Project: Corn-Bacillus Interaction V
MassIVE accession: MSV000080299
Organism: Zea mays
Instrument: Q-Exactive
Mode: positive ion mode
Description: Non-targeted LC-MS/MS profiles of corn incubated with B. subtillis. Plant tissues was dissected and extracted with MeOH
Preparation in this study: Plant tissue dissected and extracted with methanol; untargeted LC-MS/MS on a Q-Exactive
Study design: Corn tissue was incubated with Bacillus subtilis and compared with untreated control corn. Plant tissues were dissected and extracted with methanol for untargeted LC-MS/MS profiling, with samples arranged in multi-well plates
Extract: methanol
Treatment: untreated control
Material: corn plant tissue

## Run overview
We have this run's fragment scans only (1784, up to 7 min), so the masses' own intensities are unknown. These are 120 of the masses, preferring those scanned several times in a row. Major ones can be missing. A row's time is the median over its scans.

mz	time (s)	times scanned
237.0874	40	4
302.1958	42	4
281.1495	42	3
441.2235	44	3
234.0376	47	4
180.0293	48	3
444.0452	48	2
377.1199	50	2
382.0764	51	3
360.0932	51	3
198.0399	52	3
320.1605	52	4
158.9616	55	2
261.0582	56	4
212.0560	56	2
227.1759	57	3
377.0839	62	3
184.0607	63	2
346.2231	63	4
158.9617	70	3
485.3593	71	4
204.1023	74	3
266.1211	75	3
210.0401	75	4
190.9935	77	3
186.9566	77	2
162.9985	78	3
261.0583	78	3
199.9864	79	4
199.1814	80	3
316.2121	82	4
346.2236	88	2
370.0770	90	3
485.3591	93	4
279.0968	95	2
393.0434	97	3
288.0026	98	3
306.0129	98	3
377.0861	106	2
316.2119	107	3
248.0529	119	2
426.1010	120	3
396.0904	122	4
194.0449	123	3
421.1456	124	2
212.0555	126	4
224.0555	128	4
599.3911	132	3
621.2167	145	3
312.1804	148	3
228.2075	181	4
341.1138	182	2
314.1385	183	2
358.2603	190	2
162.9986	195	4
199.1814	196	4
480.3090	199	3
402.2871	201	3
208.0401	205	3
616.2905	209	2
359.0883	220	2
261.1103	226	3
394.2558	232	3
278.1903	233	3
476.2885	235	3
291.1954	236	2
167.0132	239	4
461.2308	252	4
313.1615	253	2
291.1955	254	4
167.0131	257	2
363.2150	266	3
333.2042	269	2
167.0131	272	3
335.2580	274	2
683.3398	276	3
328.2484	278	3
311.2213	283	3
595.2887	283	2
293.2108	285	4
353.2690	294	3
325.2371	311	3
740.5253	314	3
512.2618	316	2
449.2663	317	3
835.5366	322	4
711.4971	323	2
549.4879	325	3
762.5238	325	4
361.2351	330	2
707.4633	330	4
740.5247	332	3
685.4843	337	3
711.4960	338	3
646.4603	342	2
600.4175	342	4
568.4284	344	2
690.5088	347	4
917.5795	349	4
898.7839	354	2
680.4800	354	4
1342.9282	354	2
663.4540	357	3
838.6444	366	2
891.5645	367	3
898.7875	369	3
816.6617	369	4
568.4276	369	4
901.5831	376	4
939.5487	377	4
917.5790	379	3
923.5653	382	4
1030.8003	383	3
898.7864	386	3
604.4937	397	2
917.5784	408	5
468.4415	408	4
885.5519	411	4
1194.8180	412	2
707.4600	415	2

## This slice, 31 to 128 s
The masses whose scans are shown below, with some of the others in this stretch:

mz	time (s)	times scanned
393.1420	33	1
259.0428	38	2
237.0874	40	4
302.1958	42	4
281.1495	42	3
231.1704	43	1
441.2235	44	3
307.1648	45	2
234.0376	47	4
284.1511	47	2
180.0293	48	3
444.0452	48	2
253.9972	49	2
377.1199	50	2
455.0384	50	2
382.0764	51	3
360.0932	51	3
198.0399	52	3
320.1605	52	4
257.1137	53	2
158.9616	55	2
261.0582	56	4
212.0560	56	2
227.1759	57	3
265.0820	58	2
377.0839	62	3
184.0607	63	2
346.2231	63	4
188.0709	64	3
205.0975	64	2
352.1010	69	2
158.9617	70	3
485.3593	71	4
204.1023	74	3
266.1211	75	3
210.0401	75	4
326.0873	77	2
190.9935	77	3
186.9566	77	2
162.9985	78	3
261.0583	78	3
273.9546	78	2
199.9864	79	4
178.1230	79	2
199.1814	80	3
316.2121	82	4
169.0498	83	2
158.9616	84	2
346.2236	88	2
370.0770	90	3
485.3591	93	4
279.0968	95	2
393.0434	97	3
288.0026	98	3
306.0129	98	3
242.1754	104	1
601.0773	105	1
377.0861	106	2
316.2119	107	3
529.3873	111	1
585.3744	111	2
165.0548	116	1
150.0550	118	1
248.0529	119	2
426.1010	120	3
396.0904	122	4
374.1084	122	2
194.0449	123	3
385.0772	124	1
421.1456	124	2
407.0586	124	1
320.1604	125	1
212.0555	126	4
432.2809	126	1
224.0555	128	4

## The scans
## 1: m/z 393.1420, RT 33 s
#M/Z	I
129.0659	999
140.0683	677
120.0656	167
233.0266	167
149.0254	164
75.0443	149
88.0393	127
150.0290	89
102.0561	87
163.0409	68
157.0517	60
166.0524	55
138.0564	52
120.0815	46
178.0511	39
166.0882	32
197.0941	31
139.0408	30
Small ions: 150.0290 C6H4N3O2+, 129.0659 C5H9N2O2+, 120.0656 C4H10NO3+, 88.0393 C3H6NO2+, 75.0443 C3H7O2+. Formula: undetermined. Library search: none.

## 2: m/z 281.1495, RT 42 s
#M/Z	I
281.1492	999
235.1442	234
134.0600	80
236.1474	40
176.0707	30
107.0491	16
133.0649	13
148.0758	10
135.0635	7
Ion formula probably C14H21N2O4+. Confidence 0.90. Likely class: Carboxylic acids and derivatives.
Fragment ions:
  m/z 107.0491 C7H7O+
  m/z 133.0649 C9H9O+
  m/z 134.0600 C8H8NO+
  m/z 148.0758 C9H10NO+
  m/z 176.0707 C10H10NO2+
  m/z 235.1442 C13H19N2O2+
  m/z 281.1492 precursor
Candidates for C14H20N2O4 [M+H]+, with the chance of each:
  CCC(C)C(N=Cc1c(CO)cnc(C)c1O)C(=O)O, p=0.17
  Val-Tyr, CC(C)C(N)C(=O)NC(Cc1ccc(O)cc1)C(=O)O, p=0.03
  other, p=0.80

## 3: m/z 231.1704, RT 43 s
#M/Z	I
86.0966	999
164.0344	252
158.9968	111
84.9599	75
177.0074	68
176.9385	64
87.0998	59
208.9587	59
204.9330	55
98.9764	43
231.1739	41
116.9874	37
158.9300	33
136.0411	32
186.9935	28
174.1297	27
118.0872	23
Likely formula C11H22N2O3 ([M+H]+, ion C11H23N2O3+). Confidence 0.83. Likely class: Carboxylic acids and derivatives.
Fragment ions:
  m/z 86.0966 C5H12N+
Candidates for C11H22N2O3 [M+H]+, with the chance of each:
  H-Ile-Val-OH, CCC(C)C(N)C(=O)NC(C(=O)O)C(C)C, p=0.13
  Leucylvaline, CC(C)CC(N)C(=O)NC(C(=O)O)C(C)C, p=0.06
  other, p=0.81

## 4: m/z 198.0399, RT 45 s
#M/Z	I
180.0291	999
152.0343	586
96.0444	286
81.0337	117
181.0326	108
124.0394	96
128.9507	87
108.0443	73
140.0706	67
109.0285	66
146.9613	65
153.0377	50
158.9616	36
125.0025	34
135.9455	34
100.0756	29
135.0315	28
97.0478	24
Composition C8H8NO5+; not identified further. Confidence 1.00.
Fragment ions:
  m/z 81.0337 C5H5O+
  m/z 96.0444 C5H6NO+
  m/z 108.0443 C6H6NO+
  m/z 109.0285 C6H5O2+
  m/z 124.0394 C6H6NO2+
  m/z 152.0343 C7H6NO3+
  m/z 180.0291 C8H6NO4+

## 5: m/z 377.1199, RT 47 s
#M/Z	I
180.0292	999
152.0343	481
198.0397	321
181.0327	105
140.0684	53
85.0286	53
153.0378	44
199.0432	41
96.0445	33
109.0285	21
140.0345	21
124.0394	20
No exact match. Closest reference: HMBOA + O-Hex, COc1ccc2c(c1)OC(OC1OC(CO)C(O)C(O)C1O)C(=O)N2 ([M+NH4]+ 375.1398), shifted by +1.9793 (+O -CH2). 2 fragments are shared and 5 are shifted. Likely C14H17NO10, observed as [M+NH4]+. The scaffold is a hypothesis.
Fragment ions:
  m/z 85.0286 C4H5O2+
  m/z 124.0394 C6H6NO2+
  m/z 152.0343 C7H6NO3+
  m/z 180.0292 C8H6NO4+
  m/z 198.0397 C8H8NO5+

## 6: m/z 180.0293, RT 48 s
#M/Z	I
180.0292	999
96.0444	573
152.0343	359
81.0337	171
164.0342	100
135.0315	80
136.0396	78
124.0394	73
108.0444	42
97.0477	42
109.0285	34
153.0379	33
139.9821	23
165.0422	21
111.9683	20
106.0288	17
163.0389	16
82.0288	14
Composition C8H6NO4+; not identified further. Confidence 0.99.
Fragment ions:
  m/z 81.0337 C5H5O+
  m/z 96.0444 C5H6NO+
  m/z 108.0444 C6H6NO+
  m/z 109.0285 C6H5O2+
  m/z 124.0394 C6H6NO2+
  m/z 135.0315 C7H5NO2+•
  m/z 136.0396 C7H6NO2+
  m/z 152.0343 C7H6NO3+
  m/z 180.0292 precursor
Candidates for C8H5NO4 [M+H]+, with the chance of each:
  7-hydroxy-4H-1,4-benzoxazine-2,3-dione, O=c1[nH]c2ccc(O)cc2oc1=O, p=0.28
  other, p=0.72

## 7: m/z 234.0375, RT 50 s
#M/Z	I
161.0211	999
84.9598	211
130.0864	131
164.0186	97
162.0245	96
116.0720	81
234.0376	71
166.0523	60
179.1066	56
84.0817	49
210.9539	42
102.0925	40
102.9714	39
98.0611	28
Likely formula C9H9NO5 ([M+Na]+, ion C9H9NNaO5+). Another ion of the same compound would help confirm this. Confidence 0.91.
Fragment ions:
  m/z 161.0211 C7H6NaO3+
  m/z 234.0376 precursor

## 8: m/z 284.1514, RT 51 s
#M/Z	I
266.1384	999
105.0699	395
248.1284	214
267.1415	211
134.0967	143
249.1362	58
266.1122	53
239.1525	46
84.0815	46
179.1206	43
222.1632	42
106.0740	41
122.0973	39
Likely formula C14H21NO5 ([M+H]+, ion C14H22NO5+). Confidence 0.98.
Fragment ions:
  m/z 84.0815 C5H10N+
  m/z 105.0699 C8H9+
  m/z 134.0967 C9H12N+
  m/z 248.1284 C14H18NO3+
  m/z 266.1384 C14H20NO4+
Candidates for C14H21NO5 [M+H]+, with the chance of each:
  3,4,5,6-tetrahydroxy-2-(2-phenylethylamino)hexanal, O=CC(NCCc1ccccc1)C(O)C(O)C(O)CO, p=0.14
  OCC1OC(O)(CNCCc2ccccc2)C(O)C1O (in silico), p=0.05
  OC1COC(O)(CNCCc2ccccc2)C(O)C1O (in silico), p=0.05
  OCC1(O)OC(CNCCc2ccccc2)C(O)C1O, p=0.03
  other, p=0.73

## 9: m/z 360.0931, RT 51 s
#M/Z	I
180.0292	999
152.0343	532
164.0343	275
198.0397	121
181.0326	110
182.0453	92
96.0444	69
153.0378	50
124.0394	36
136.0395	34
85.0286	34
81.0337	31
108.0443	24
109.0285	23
Comes out with scan 5, and together they fit one molecule, C14H17NO10, as [M+NH4]+ there and [M+H]+ here. Tentatively TRIBOA-glucoside, O=C1C(OC2OC(CO)C(O)C(O)C2O)Oc2cc(O)ccc2N1O or a related isomer (C14H17NO10, [M+H]+). Confidence 0.54.
Fragment ions:
  m/z 96.0444 C5H6NO+
  m/z 152.0343 C7H6NO3+
  m/z 164.0343 C8H6NO3+
  m/z 180.0292 C8H6NO4+
  m/z 182.0453 C8H8NO4+
  m/z 198.0397 C8H8NO5+

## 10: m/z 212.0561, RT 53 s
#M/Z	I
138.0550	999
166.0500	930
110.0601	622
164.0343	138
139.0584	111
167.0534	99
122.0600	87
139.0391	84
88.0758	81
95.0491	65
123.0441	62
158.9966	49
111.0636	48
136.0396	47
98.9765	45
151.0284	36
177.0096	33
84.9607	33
Composition C9H10NO5+; not identified further. Confidence 1.00. Likely class: Benzoxazines.
Fragment ions:
  m/z 95.0491 C6H7O+
  m/z 110.0601 C6H8NO+
  m/z 122.0600 C7H8NO+
  m/z 123.0441 C7H7O2+
  m/z 136.0396 C7H6NO2+
  m/z 138.0550 C7H8NO2+
  m/z 139.0391 C7H7O3+
  m/z 164.0343 C8H6NO3+
  m/z 166.0500 C8H8NO3+

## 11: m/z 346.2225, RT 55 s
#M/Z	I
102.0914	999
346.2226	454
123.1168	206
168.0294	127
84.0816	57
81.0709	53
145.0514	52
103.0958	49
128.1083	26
Likely formula C17H31NO6 ([M+H]+, ion C17H32NO6+). Confidence 0.98.
Fragment ions:
  m/z 81.0709 C6H9+
  m/z 84.0816 C5H10N+
  m/z 102.0914 C5H12NO+
  m/z 123.1168 C9H15+
  m/z 168.0294 C7H6NO4+
  m/z 346.2226 precursor
Candidates for C17H31NO6 [M+H]+, with the chance of each:
  CC1(C)CC(OC(=O)CCC(=O)OCCO)CC(C)(C)N1CCO (in silico), p=0.16
  CC1(C)CC(OCCOC(=O)CCC(=O)O)CC(C)(C)N1CCO (in silico), p=0.05
  other, p=0.79

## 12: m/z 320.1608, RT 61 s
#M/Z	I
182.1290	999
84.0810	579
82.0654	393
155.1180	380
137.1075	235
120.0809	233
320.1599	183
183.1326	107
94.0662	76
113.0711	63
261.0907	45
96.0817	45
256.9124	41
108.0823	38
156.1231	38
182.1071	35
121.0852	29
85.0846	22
Level 4: C16H21N3O4 | [M+H]+.
Fragment ions:
  m/z 82.0654 C5H8N+
  m/z 84.0810 C5H10N+
  m/z 96.0817 C6H10N+
  m/z 113.0711 C5H9N2O+
  m/z 120.0809 C8H10N+
  m/z 137.1075 C8H13N2+
  m/z 155.1180 C8H15N2O+
  m/z 182.1290 C9H16N3O+
  m/z 320.1599 precursor

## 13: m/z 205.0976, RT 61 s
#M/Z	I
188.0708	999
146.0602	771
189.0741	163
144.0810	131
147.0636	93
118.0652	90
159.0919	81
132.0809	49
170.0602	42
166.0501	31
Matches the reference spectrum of Tryptophan. Formula C11H12N2O2, ion [M+H]+, structure NC(Cc1c[nH]c2ccccc12)C(=O)O. Alternative with the same formula: O=C(O)CNCc1c[nH]c2ccccc12. Compound class: Organoheterocyclic compounds / Indoles and derivatives.
Fragment ions:
  m/z 118.0652 C8H8N+
  m/z 132.0809 C9H10N+
  m/z 144.0810 C10H10N+
  m/z 146.0602 C9H8NO+
  m/z 159.0919 C10H11N2+
  m/z 170.0602 C11H8NO+
  m/z 188.0708 C11H10NO2+

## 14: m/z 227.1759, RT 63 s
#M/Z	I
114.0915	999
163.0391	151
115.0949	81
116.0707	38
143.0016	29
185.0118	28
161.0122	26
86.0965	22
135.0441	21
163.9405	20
Composition C12H23N2O2+; not identified further. Confidence 0.98.
Fragment ions:
  m/z 114.0915 C6H12NO+

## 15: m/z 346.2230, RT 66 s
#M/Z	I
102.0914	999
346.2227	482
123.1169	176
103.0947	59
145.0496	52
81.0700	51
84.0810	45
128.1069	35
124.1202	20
Likely formula C17H31NO6 ([M+H]+, ion C17H32NO6+). Confidence 0.99.
Fragment ions:
  m/z 81.0700 C6H9+
  m/z 84.0810 C5H10N+
  m/z 102.0914 C5H12NO+
  m/z 123.1169 C9H15+
  m/z 145.0496 C6H9O4+
  m/z 346.2227 precursor
Candidates for C17H31NO6 [M+H]+, with the chance of each:
  CC1(C)CC(OC(=O)CCC(=O)OCCO)CC(C)(C)N1CCO (in silico), p=0.16
  CC1(C)CC(OCCOC(=O)CCC(=O)O)CC(C)(C)N1CCO (in silico), p=0.05
  other, p=0.79

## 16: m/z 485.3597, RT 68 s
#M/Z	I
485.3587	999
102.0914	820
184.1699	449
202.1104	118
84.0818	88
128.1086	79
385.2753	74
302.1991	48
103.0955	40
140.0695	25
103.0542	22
Likely formula C26H48N2O6 ([M+H]+, ion C26H49N2O6+). Confidence 0.97. Likely class: Piperidines.
Fragment ions:
  m/z 84.0818 C5H10N+
  m/z 102.0914 C5H12NO+
  m/z 184.1699 C11H22NO+
  m/z 202.1104 C12H14N2O+•
  m/z 385.2753 C25H37O3+
  m/z 485.3587 precursor
Candidates for C26H48N2O6 [M+H]+, with the chance of each:
  CC1(C)CC(OC(=O)CCC(=O)OC2CC(C)(C)N(CCO)C(C)(C)C2)CC(C)(C)N1CCO, p=0.49
  CCON1C(C)(C)CC(OC(=O)CCC(=O)OC2CC(C)(C)N(OCC)C(C)(C)C2)CC1(C)C, p=0.05
  other, p=0.46

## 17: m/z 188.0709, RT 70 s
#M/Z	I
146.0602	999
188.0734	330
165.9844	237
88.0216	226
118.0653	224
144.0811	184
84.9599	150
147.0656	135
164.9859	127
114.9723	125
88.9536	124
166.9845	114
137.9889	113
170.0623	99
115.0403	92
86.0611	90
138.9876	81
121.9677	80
Appears at about the same time as scan 13, and the two masses fit one molecule, C11H12N2O2, as [M+H]+ there and [M+H-NH3]+ here. That would make the ion C11H10NO2+.
Fragment ions:
  m/z 118.0653 C8H8N+
  m/z 144.0811 C10H10N+
  m/z 146.0602 C9H8NO+

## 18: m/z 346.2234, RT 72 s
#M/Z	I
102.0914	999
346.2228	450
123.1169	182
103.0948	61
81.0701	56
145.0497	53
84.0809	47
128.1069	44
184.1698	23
Likely formula C17H31NO6 ([M+H]+, ion C17H32NO6+). Confidence 0.99.
Fragment ions:
  m/z 81.0701 C6H9+
  m/z 84.0809 C5H10N+
  m/z 102.0914 C5H12NO+
  m/z 123.1169 C9H15+
  m/z 128.1069 C7H14NO+
  m/z 145.0497 C6H9O4+
  m/z 346.2228 precursor
Candidates for C17H31NO6 [M+H]+, with the chance of each:
  CC1(C)CC(OC(=O)CCC(=O)OCCO)CC(C)(C)N1CCO (in silico), p=0.16
  CC1(C)CC(OCCOC(=O)CCC(=O)O)CC(C)(C)N1CCO (in silico), p=0.05
  other, p=0.79

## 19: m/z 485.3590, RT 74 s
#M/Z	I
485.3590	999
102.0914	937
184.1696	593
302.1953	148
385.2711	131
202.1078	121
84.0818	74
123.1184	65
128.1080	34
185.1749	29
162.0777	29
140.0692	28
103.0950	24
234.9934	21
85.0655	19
Likely formula C26H48N2O6 ([M+H]+, ion C26H49N2O6+). Confidence 0.98. Likely class: Piperidines.
Fragment ions:
  m/z 84.0818 C5H10N+
  m/z 102.0914 C5H12NO+
  m/z 184.1696 C11H22NO+
  m/z 202.1078 C9H16NO4+
  m/z 302.1953 C15H28NO5+
  m/z 385.2711 C20H37N2O5+
  m/z 485.3590 precursor
Candidates for C26H48N2O6 [M+H]+, with the chance of each:
  CC1(C)CC(OC(=O)CCC(=O)OC2CC(C)(C)N(CCO)C(C)(C)C2)CC(C)(C)N1CCO, p=0.49
  CCON1C(C)(C)CC(OC(=O)CCC(=O)OC2CC(C)(C)N(OCC)C(C)(C)C2)CC1(C)C, p=0.05
  other, p=0.46

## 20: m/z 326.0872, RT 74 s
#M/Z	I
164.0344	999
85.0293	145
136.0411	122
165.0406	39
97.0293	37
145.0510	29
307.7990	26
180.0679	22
Likely formula C14H15NO8 ([M+H]+, ion C14H16NO8+). Confidence 0.94.
Fragment ions:
  m/z 85.0293 C4H5O2+
  m/z 164.0344 C8H6NO3+
Candidates, with the chance of each:
  DIBOA + O-Hex, O=C1C(OC2OC(CO)C(O)C(O)C2O)Oc2ccccc2N1O as [M+H-H2O]+, p=0.06
  O=C1Nc2c(OC3OC(CO)C(O)C(O)C3O)cccc2C1=O as [M+H]+ (in silico), p=0.04
  O=C1Nc2ccc(OC3OC(CO)C(O)C(O)C3O)cc2C1=O as [M+H]+ (in silico), p=0.03
  other, p=0.87

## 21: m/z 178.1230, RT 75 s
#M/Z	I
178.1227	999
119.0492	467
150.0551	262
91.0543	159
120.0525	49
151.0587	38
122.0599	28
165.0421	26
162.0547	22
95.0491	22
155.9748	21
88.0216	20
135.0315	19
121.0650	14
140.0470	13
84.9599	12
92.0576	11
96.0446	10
Composition C11H16NO+; not identified further. Confidence 0.96.
Fragment ions:
  m/z 91.0543 C7H7+
  m/z 95.0491 C6H7O+
  m/z 119.0492 C8H7O+
  m/z 122.0599 C7H8NO+
  m/z 178.1227 precursor

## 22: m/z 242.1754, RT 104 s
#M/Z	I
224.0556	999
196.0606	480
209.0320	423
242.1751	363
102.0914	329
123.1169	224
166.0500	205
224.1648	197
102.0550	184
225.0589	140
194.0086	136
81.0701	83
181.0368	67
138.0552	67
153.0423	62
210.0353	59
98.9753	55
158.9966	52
Ion formula probably C13H24NO3+. Much of the strong signal is not assigned to this ion.

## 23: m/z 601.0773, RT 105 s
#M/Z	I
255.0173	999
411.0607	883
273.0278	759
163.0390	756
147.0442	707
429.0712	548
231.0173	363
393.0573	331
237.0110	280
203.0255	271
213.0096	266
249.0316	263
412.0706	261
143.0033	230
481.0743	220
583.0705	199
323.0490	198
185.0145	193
Ranked ion formulas (unconfirmed): C23H25N2O13S2+ 0.13. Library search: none.

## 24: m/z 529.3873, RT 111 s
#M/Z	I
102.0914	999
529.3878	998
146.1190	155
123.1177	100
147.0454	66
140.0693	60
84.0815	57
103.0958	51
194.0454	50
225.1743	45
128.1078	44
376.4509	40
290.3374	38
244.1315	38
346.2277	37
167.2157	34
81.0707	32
Likely formula C28H52N2O7 ([M+H]+, ion C28H53N2O7+). Confidence 0.90.
Fragment ions:
  m/z 84.0815 C5H10N+
  m/z 102.0914 C5H12NO+
  m/z 123.1177 C9H15+
  m/z 128.1078 C7H14NO+
  m/z 194.0454 C9H8NO4+
  m/z 529.3878 precursor

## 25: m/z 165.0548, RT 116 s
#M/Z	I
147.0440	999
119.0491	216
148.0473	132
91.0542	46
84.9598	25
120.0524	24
Composition C9H9O3+; not identified further. Confidence 1.00. Likely class: Cinnamic acids and derivatives.
Fragment ions:
  m/z 91.0542 C7H7+
  m/z 119.0491 C8H7O+
  m/z 147.0440 C9H7O2+

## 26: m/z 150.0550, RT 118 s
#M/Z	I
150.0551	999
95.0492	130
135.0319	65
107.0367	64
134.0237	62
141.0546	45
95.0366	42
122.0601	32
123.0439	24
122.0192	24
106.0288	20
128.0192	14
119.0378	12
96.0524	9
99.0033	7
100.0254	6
Composition C8H8NO2+; not identified further. Confidence 1.00.
Fragment ions:
  m/z 95.0366 C5H5NO+•
  m/z 95.0492 C6H7O+
  m/z 106.0288 C6H4NO+
  m/z 107.0367 C6H5NO+•
  m/z 122.0601 C7H8NO+
  m/z 123.0439 C7H7O2+
  m/z 134.0237 C7H4NO2+
  m/z 135.0319 C7H5NO2+•
  m/z 150.0551 precursor

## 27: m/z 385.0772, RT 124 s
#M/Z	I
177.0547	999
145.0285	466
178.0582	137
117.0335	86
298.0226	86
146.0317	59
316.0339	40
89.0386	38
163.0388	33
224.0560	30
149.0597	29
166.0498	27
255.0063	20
Likely formula C16H16O11 ([M+H]+, ion C16H17O11+). Confidence 0.98.
Fragment ions:
  m/z 117.0335 C8H5O+
  m/z 145.0285 C9H5O2+
  m/z 177.0547 C10H9O3+
Candidates for C16H16O11 [M+H]+, with the chance of each:
  2-Feruloylhydroxycitric acid, COc1cc(C=CC(=O)OC(C(=O)O)C(O)(CC(=O)O)C(=O)O)ccc1O, p=0.43
  COc1cc(C=CC(=O)C(O)(C(=O)O)C(O)(CC(=O)O)C(=O)O)ccc1O, p=0.04
  other, p=0.53

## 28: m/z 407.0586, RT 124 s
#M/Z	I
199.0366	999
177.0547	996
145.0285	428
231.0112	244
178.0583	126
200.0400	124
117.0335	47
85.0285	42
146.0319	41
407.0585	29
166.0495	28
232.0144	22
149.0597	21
Comes out with scan 27, and together they fit one molecule, C16H16O11, as [M+H]+ there and [M+Na]+ here. The ion is then C16H16NaO11+.
Fragment ions:
  m/z 85.0285 C4H5O2+
  m/z 117.0335 C8H5O+
  m/z 145.0285 C9H5O2+
  m/z 177.0547 C10H9O3+
  m/z 199.0366 C10H8NaO3+
  m/z 231.0112 C6H8NaO8+
  m/z 407.0585 precursor
Candidates for C16H16O11 [M+Na]+, with the chance of each:
  2-Feruloylhydroxycitric acid, COc1cc(C=CC(=O)OC(C(=O)O)C(O)(CC(=O)O)C(=O)O)ccc1O, p=0.45
  other, p=0.55

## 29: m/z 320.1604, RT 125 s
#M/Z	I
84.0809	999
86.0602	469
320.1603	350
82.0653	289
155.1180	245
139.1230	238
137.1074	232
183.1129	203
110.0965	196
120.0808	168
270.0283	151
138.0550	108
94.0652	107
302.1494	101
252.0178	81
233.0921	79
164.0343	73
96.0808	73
Ion formula probably C16H22N3O4+. Another ion of the same compound would help confirm this. Confidence 0.61.
Fragment ions:
  m/z 82.0653 C5H8N+
  m/z 84.0809 C5H10N+
  m/z 86.0602 C4H8NO+
  m/z 94.0652 C6H8N+
  m/z 96.0808 C6H10N+
  m/z 110.0965 C7H12N+
  m/z 120.0808 C8H10N+
  m/z 137.1074 C8H13N2+
  m/z 138.0550 C7H8NO2+
  m/z 139.1230 C8H15N2+
  m/z 155.1180 C8H15N2O+
  m/z 164.0343 C8H6NO3+
  m/z 183.1129 C9H15N2O2+
  m/z 233.0921 C12H13N2O3+
  m/z 302.1494 C16H20N3O3+
  m/z 320.1603 precursor

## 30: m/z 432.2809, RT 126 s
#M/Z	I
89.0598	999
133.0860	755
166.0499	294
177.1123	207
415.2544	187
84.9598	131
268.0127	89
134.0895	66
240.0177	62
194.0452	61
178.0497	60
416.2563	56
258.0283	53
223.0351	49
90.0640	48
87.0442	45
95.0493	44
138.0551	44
Composition C18H42NO10+; not identified further. Confidence 1.00. Likely class: Organooxygen compounds.
Fragment ions:
  m/z 87.0442 C4H7O2+
  m/z 89.0598 C4H9O2+
  m/z 95.0493 C6H7O+
  m/z 133.0860 C6H13O3+
  m/z 166.0499 C8H8NO3+
  m/z 177.1123 C8H17O4+
  m/z 178.0497 C9H8NO3+
  m/z 415.2544 C18H39O10+

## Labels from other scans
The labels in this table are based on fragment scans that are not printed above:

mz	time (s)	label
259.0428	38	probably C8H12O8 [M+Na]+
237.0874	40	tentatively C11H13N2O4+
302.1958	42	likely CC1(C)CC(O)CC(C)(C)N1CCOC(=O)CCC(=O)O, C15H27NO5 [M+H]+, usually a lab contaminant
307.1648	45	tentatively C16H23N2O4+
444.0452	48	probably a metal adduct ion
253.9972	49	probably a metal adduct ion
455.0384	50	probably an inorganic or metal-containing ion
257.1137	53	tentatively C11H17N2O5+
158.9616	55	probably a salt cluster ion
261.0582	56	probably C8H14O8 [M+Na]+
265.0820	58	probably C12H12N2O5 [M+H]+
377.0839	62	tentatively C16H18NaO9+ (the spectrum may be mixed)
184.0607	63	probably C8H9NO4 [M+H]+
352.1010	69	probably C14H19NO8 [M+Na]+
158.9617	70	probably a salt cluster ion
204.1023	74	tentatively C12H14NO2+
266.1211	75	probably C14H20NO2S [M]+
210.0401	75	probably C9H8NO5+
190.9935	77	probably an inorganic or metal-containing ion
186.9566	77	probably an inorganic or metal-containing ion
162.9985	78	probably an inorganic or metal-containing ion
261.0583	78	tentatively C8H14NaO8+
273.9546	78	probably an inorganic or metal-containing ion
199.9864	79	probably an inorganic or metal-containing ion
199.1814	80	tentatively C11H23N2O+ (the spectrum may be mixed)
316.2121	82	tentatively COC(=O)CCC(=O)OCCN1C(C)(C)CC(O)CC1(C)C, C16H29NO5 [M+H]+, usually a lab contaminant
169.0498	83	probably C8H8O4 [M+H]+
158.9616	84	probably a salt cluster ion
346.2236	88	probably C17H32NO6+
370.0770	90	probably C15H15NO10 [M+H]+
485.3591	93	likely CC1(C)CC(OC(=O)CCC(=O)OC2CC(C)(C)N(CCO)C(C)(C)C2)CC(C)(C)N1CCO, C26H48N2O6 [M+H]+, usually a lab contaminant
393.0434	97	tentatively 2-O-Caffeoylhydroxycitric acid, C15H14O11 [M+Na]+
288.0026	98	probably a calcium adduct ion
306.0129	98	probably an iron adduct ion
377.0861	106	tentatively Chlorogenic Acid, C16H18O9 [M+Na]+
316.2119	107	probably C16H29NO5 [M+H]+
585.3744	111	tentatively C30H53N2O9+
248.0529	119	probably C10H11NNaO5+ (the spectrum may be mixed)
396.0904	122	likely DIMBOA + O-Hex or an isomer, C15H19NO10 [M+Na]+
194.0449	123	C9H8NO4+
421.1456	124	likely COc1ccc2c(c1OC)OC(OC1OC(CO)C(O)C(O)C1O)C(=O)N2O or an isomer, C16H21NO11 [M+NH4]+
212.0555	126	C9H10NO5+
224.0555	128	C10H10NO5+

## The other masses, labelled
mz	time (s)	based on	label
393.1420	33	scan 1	unknown
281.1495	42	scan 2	tentatively C14H21N2O4+
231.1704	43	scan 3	probably C11H22N2O3 [M+H]+
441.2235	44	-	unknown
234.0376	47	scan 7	probably C9H9NO5 [M+Na]+
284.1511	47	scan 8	probably C14H21NO5 [M+H]+
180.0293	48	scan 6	C8H6NO4+
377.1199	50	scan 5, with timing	probably [M+NH4]+ of the molecule that gives 360.0932 (tentatively TRIBOA-glucoside or an isomer)
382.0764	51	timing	probably [M+Na]+ of the molecule that gives 360.0932 (tentatively TRIBOA-glucoside or an isomer)
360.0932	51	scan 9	tentatively TRIBOA-glucoside or an isomer, C14H17NO10 [M+H]+
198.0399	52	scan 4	C8H8NO5+
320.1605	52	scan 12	probably C16H21N3O4 [M+H]+
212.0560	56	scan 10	C9H10NO5+
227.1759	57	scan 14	C12H23N2O2+
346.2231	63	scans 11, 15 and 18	probably C17H31NO6 [M+H]+
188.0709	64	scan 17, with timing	probably [M+H-NH3]+ of the molecule that gives 205.0975 (putatively Tryptophan or an isomer)
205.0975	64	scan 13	putatively Tryptophan or an isomer, C11H12N2O2 [M+H]+
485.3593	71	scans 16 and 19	probably C26H48N2O6 [M+H]+
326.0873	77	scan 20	probably C14H15NO8 [M+H]+
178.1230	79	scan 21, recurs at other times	C11H16NO+ (perhaps background, or a peak's tail)
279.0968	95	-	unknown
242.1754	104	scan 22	tentatively C13H24NO3+ (the spectrum may be mixed)
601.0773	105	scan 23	unknown
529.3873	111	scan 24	probably C28H52N2O7 [M+H]+
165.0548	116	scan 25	C9H9O3+
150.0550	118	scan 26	C8H8NO2+
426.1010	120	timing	probably [M+Na]+ of the molecule that gives 421.1456 (C16H21NO11)
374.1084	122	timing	probably [M+H]+ of the molecule that gives 396.0904 (likely DIMBOA + O-Hex or an isomer)
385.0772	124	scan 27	probably C16H16O11 [M+H]+
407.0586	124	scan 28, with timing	probably [M+Na]+ of the molecule that gives 385.0772 (C16H16O11)
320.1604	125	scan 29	tentatively C16H22N3O4+
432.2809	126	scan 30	C18H42NO10+

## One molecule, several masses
- At 51 s, 3 masses probably come from one molecule, tentatively TRIBOA-glucoside or an isomer (C14H17NO10): 360.0932 [M+H]+, 382.0764 [M+Na]+ and 377.1199 [M+NH4]+.
- At 64 s, 2 masses probably come from one molecule, putatively Tryptophan or an isomer (C11H12N2O2): 205.0975 [M+H]+ and 188.0709 [M+H-NH3]+.
- At 122 s, 2 masses probably come from one molecule, likely DIMBOA + O-Hex or an isomer (C15H19NO10): 396.0904 [M+Na]+ and 374.1084 [M+H]+.
- At 124 s, 2 masses probably come from one molecule, C16H16O11: 385.0772 [M+H]+ and 407.0586 [M+Na]+.
- At 124 s, 2 masses probably come from one molecule, likely COc1ccc2c(c1OC)OC(OC1OC(CO)C(O)C(O)C1O)C(=O)N2O or an isomer (C16H21NO11): 421.1456 [M+NH4]+ and 426.1010 [M+Na]+.